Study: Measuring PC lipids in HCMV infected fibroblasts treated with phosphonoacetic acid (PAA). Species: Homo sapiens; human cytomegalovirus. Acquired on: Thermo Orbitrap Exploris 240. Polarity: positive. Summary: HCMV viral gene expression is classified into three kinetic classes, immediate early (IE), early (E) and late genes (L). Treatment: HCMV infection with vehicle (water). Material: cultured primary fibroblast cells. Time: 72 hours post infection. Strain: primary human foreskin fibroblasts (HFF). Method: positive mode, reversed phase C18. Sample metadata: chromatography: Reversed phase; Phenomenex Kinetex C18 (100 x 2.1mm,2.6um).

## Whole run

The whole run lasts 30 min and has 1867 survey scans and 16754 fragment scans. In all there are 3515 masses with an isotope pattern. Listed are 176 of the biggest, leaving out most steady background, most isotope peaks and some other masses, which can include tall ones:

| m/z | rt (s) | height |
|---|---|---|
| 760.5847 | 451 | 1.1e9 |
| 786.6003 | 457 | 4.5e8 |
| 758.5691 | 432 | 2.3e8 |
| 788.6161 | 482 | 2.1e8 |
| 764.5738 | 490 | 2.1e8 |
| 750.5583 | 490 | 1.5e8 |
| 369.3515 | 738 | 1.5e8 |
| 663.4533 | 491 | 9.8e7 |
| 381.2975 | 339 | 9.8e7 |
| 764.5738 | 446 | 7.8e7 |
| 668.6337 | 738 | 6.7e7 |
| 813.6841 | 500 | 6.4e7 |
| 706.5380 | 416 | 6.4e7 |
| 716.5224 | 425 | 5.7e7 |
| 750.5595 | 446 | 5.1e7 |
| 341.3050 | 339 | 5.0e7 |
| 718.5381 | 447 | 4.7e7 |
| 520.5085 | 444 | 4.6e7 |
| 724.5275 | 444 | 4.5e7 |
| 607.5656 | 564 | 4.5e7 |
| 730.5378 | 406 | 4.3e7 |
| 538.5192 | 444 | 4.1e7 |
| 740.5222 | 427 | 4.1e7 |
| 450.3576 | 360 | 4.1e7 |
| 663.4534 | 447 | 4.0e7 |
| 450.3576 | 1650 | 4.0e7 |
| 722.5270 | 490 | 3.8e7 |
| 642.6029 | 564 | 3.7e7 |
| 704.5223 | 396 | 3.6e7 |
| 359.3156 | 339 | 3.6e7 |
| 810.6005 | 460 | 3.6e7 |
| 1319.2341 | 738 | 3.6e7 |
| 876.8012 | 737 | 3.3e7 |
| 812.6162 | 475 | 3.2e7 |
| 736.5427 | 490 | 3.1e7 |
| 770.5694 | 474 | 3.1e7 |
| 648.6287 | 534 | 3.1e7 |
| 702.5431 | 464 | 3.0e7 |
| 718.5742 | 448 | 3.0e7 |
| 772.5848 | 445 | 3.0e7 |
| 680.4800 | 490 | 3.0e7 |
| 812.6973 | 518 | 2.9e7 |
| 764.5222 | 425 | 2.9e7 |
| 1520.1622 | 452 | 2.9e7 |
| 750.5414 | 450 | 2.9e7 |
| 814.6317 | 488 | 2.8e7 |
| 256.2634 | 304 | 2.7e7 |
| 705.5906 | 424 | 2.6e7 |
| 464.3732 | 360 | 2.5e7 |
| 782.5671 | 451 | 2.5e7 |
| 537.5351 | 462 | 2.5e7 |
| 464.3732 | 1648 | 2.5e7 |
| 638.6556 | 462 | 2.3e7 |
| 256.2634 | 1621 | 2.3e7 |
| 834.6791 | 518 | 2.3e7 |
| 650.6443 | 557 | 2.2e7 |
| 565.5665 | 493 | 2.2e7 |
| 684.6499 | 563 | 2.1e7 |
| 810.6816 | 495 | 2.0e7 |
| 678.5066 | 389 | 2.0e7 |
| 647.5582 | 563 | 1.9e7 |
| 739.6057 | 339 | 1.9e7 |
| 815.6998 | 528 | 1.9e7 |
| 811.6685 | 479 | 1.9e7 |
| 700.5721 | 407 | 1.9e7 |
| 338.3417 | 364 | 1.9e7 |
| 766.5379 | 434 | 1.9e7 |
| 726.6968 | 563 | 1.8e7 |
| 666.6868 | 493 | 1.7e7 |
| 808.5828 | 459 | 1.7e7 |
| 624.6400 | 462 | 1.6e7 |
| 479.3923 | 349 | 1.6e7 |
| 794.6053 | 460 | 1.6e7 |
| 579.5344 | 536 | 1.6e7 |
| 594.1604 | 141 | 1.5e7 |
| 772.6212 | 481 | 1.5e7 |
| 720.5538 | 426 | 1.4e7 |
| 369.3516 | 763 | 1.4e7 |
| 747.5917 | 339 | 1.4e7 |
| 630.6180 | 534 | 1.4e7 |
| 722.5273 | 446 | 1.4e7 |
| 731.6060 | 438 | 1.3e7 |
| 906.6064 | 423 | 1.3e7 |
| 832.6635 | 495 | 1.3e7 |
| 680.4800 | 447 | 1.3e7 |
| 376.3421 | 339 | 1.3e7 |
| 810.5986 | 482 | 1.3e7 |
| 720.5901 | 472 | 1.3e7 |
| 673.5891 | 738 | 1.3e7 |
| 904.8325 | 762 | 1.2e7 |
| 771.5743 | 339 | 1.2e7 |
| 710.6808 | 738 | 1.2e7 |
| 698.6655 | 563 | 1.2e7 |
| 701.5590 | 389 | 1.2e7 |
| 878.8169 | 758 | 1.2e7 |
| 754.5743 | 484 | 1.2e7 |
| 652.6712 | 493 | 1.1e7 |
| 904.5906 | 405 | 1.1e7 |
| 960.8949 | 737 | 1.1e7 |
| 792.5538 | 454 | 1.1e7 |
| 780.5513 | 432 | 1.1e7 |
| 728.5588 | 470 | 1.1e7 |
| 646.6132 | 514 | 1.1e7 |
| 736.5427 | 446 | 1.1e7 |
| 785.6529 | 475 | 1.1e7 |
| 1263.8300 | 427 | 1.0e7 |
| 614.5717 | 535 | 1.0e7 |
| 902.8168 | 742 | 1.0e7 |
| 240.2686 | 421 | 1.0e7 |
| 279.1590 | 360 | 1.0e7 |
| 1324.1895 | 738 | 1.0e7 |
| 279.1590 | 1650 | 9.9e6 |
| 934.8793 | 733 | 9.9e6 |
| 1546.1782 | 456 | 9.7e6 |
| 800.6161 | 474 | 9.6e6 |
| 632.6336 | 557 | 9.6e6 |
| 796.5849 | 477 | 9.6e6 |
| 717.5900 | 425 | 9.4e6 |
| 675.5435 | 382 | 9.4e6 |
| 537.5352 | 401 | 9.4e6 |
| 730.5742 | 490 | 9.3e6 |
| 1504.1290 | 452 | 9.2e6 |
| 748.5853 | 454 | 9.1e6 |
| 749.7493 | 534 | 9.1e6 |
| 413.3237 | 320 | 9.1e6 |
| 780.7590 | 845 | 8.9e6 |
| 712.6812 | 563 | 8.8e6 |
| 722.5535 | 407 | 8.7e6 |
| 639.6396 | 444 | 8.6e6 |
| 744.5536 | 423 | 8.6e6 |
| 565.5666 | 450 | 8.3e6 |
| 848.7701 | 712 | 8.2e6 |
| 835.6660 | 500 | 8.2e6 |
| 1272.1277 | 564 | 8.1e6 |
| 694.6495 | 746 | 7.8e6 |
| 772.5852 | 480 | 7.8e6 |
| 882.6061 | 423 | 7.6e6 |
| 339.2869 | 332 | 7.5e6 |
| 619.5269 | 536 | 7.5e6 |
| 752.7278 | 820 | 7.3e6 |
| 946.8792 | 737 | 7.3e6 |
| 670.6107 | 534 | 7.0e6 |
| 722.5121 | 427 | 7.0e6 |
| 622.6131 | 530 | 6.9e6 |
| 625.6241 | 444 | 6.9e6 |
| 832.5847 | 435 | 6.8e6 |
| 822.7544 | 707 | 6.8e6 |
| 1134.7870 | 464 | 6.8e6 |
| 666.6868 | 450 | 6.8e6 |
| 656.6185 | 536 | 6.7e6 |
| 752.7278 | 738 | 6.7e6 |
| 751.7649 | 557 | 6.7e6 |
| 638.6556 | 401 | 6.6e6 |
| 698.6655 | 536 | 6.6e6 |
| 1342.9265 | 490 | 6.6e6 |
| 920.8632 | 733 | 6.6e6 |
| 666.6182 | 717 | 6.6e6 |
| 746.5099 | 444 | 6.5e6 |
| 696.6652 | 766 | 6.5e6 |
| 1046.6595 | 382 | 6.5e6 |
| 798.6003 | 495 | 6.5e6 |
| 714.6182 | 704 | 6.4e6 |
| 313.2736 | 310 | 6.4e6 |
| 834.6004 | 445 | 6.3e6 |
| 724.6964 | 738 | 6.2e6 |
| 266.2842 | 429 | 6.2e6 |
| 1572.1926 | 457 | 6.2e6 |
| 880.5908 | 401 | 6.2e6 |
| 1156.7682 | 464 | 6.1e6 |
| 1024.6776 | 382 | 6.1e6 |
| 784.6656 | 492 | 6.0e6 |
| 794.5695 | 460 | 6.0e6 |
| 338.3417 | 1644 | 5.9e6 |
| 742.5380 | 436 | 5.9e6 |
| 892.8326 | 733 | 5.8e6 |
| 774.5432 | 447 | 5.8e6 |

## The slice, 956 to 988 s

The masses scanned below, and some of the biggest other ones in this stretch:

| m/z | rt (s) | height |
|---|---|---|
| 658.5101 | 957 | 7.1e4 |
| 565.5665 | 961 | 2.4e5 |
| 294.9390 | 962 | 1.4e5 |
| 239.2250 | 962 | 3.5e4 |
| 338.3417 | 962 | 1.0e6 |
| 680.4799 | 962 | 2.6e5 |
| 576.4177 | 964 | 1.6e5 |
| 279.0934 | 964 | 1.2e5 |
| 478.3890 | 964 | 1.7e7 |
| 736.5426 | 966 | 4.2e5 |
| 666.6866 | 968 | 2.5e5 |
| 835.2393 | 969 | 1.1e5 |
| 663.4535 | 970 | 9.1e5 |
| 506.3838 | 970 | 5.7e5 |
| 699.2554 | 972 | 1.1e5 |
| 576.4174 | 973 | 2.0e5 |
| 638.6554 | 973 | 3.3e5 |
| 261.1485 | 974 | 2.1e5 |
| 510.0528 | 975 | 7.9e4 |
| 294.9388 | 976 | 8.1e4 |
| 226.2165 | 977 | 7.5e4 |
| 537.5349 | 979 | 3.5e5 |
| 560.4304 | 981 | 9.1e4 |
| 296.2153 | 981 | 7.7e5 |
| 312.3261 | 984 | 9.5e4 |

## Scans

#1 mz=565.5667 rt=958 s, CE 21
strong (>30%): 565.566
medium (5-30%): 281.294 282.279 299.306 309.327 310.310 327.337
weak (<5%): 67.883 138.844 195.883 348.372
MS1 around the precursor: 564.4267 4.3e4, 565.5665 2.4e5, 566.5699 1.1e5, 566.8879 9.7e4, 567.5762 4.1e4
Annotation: [M+H]+ of C36H72N2O2; probably N-[2-(hexadecanoylamino)ethyl]octadecanamide, CCCCCCCCCCCCCCCCCC(=O)NCCNC(=O)CCCCCCCCCCCCCCC or a near isomer.
Peak formulas, by exact mass: 281.294 C18H37N2+; 282.279 C18H36NO+; 299.306 C18H39N2O+; 309.327 C20H41N2+; 310.310 C20H40NO+; 327.337 C20H43N2O+; 565.566 C36H73N2O2+ precursor

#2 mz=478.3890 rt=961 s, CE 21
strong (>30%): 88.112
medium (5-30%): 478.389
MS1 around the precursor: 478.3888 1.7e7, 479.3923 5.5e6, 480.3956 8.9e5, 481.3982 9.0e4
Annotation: Ion formula probably C29H52NO4+. Class: Steroids and steroid derivatives.
Peak formulas, by exact mass: 88.112 C5H14N+; 478.389 C29H52NO4+ precursor

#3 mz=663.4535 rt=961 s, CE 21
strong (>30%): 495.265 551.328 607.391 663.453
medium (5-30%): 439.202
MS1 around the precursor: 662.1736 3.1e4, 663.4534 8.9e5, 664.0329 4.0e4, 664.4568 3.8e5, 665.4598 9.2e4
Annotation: [M+H]+ of C42H63O4P, probably Tris(2,4-di-tert-butylphenyl)phosphate, CC(C)(C)c1ccc(OP(=O)(Oc2ccc(C(C)(C)C)cc2C(C)(C)C)Oc2ccc(C(C)(C)C)cc2C(C)(C)C)c(C(C)(C)C)c1. Class: Organic phosphoric acids and derivatives.
Chance of each structure for C42H63O4P [M+H]+: Tris(2,4-di-tert-butylphenyl)phosphate, CC(C)(C)c1ccc(OP(=O)(Oc2ccc(C(C)(C)C)cc2C(C)(C)C)Oc2ccc(C(C)(C)C)cc2C(C)(C)C)c(C(C)(C)C)c1 (0.81); something else (0.19)
Peak formulas, by exact mass: 439.202 C26H32O4P+; 495.265 C30H40O4P+; 551.328 C34H48O4P+; 607.391 C38H56O4P+; 663.453 C42H64O4P+ precursor

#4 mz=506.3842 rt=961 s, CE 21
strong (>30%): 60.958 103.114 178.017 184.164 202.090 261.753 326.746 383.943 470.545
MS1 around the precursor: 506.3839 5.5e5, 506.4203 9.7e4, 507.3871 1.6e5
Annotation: Ion formula probably C30H52NO5+. A better scan would help confirm this. Some main peaks are unassigned, so the spectrum may be mixed.

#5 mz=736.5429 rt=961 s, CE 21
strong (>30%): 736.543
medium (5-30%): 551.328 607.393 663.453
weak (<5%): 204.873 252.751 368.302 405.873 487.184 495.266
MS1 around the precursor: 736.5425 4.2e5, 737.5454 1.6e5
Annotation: Ion formula probably C51H71NNaO+. A better scan would help confirm this.
Peak formulas, by exact mass: 495.266 C35H36NaO+; 551.328 C39H44NaO+; 663.453 C47H60NaO+; 736.543 C51H71NNaO+ precursor

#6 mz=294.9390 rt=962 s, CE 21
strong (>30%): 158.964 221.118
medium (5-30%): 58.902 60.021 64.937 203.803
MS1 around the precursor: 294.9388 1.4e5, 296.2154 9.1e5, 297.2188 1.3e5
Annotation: Reads as salt cluster ion.

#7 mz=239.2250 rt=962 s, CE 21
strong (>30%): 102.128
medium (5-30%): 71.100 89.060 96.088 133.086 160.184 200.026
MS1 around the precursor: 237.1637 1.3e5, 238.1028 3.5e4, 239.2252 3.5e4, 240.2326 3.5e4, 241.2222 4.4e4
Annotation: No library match. No formula scored well.

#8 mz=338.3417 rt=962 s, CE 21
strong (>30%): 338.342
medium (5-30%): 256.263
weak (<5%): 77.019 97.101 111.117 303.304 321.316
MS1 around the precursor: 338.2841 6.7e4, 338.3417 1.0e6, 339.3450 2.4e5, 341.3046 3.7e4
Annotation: Likely formula C22H43NO ([M+H]+, ion C22H44NO+).
Chance of each structure for C22H43NO [M+H]+: N-cyclohexylhexadecanamide, CCCCCCCCCCCCCCCC(=O)NC1CCCCC1 (0.11); something else (0.89)
Peak formulas, by exact mass: 97.101 C7H13+; 111.117 C8H15+; 256.263 C16H34NO+; 303.304 C22H39+; 321.316 C22H41O+; 338.342 C22H44NO+ precursor

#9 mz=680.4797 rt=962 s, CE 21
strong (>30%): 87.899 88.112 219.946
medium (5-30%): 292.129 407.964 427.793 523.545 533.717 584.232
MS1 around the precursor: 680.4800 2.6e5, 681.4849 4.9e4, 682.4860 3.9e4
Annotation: Ion formula C42H67NO4P+; adduct and structure open. Another ion of the same compound would help confirm this. Some main peaks are unassigned, so the spectrum may be mixed.

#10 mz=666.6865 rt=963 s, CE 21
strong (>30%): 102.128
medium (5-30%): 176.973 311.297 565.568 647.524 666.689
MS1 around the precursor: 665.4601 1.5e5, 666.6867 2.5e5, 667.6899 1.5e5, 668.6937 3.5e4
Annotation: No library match. Candidate ion formulas, none certain: C42H88N3O2+, score 0.16.

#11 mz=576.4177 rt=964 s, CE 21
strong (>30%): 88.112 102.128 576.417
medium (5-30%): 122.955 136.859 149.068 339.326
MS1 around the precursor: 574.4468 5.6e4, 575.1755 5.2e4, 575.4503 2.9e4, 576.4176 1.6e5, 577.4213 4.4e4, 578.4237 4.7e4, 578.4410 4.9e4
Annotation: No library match. Candidate ion formulas, none certain: C34H59NO4P+, score 0.17.

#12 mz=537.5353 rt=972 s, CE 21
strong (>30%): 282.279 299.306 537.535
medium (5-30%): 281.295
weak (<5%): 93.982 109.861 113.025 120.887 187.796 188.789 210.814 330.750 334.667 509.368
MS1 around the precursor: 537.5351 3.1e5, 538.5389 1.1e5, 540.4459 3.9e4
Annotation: [M+H]+ of C34H68N2O2; probably N-[2-(hexadecanoylamino)ethyl]hexadecanamide, CCCCCCCCCCCCCCCC(=O)NCCNC(=O)CCCCCCCCCCCCCCC or a near isomer. Class: Fatty Acyls.
Peak formulas, by exact mass: 281.295 C18H37N2+; 282.279 C18H36NO+; 299.306 C18H39N2O+; 537.535 C34H69N2O2+ precursor

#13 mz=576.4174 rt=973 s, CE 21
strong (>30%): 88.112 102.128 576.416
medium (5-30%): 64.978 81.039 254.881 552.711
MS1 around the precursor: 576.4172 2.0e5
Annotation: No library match. No formula scored well.

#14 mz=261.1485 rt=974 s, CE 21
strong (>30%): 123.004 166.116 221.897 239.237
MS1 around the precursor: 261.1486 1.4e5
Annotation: Ion formula C16H21O3+; adduct and structure open. Another ion of the same compound would help confirm this.

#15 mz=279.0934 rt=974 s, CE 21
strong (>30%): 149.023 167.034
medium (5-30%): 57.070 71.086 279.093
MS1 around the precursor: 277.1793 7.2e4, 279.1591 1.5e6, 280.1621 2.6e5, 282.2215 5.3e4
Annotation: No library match. No formula scored well. The spectrum may be mixed.

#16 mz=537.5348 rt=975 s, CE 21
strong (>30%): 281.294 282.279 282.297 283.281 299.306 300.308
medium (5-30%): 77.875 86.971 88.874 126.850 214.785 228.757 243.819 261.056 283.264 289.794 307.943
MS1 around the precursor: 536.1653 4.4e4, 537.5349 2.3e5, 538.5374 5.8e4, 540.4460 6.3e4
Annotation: Ion formula probably C34H69N2O2+. Some main peaks are unassigned, so the spectrum may be mixed.

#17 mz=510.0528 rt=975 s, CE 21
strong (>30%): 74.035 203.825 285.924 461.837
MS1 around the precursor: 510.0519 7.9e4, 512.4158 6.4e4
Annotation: Reads as inorganic or metal-containing ion.

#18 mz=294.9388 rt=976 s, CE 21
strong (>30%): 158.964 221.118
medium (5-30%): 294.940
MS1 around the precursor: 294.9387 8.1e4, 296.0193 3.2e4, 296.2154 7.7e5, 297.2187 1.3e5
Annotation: Reads as salt cluster ion. A better scan would help confirm this.

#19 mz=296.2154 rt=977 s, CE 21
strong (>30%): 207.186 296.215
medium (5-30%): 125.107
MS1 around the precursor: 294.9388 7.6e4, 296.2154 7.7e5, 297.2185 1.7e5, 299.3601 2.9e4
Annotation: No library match. Candidate ion formulas, none certain: C16H30N3S+, score 0.75. If right, neutral C16H29N3S, [M+H]+. If C16H30N3S+: assigned ions: 207.186 C13H23N2+, 125.107 C7H13N2+.

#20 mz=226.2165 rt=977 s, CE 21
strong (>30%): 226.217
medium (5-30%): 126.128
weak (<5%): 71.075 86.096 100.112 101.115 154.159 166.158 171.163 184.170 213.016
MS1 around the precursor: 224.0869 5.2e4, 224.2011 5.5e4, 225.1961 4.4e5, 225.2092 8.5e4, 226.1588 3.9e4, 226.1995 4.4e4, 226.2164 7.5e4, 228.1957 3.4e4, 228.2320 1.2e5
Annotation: Ion formula probably C14H28NO+. The spectrum may be mixed.
Peak formulas, by exact mass: 86.096 C5H12N+; 100.112 C6H14N+; 126.128 C8H16N+; 154.159 C10H20N+; 166.158 C11H20N+; 184.170 C11H22NO+; 226.217 C14H28NO+ precursor

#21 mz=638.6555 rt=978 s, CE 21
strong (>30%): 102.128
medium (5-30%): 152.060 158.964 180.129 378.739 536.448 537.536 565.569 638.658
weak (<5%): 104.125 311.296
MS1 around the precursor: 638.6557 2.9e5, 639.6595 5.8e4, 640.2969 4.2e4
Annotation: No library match. Candidate ion formulas, none certain: C40H84N3O2+, score 0.13.

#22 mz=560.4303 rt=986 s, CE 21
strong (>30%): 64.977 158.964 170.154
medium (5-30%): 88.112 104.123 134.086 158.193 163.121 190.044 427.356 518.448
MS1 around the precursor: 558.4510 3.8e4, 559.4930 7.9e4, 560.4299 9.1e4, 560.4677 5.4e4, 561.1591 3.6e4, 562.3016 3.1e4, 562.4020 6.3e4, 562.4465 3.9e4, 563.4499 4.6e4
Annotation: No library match. No formula scored well.

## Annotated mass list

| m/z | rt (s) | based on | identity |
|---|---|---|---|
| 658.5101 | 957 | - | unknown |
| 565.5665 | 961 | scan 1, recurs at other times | likely N-[2-(hexadecanoylamino)ethyl]octadecanamide or an isomer, C36H72N2O2 [M+H]+, usually a lab contaminant (perhaps background, or a peak's tail) |
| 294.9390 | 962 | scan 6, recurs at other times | probably a salt cluster ion (perhaps background, or a peak's tail) |
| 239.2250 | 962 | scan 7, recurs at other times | unknown (perhaps background, or a peak's tail) |
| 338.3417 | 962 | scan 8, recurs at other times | probably C22H43NO [M+H]+ (perhaps background, or a peak's tail) |
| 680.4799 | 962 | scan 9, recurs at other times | probably C42H67NO4P+ (the spectrum may be mixed) (perhaps background, or a peak's tail) |
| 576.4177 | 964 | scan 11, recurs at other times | unknown (perhaps background, or a peak's tail) |
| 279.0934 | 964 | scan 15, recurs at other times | unknown (perhaps background, or a peak's tail) |
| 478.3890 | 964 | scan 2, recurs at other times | tentatively C29H52NO4+ (perhaps background, or a peak's tail) |
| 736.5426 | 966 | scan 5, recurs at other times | tentatively C51H71NNaO+ (perhaps background, or a peak's tail) |
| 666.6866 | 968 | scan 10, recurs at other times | unknown (perhaps background, or a peak's tail) |
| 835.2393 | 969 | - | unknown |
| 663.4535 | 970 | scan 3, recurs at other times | likely Tris(2,4-di-tert-butylphenyl)phosphate, C42H63O4P [M+H]+, usually a lab contaminant (perhaps background, or a peak's tail) |
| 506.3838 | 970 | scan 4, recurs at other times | tentatively C30H52NO5+ (the spectrum may be mixed) (perhaps background, or a peak's tail) |
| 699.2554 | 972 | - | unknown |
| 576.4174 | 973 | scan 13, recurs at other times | unknown (perhaps background, or a peak's tail) |
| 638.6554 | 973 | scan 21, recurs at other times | unknown (perhaps background, or a peak's tail) |
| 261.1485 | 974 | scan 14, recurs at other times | probably C16H21O3+ (perhaps background, or a peak's tail) |
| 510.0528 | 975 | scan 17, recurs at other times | probably an inorganic or metal-containing ion (perhaps background, or a peak's tail) |
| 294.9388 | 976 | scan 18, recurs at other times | probably a salt cluster ion (perhaps background, or a peak's tail) |
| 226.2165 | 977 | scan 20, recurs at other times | tentatively C14H28NO+ (the spectrum may be mixed) (perhaps background, or a peak's tail) |
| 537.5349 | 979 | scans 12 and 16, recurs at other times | likely N-[2-(hexadecanoylamino)ethyl]hexadecanamide or an isomer, C34H68N2O2 [M+H]+, usually a lab contaminant (perhaps background, or a peak's tail) |
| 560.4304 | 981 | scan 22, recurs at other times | unknown (perhaps background, or a peak's tail) |
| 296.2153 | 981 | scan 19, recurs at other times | unknown (perhaps background, or a peak's tail) |
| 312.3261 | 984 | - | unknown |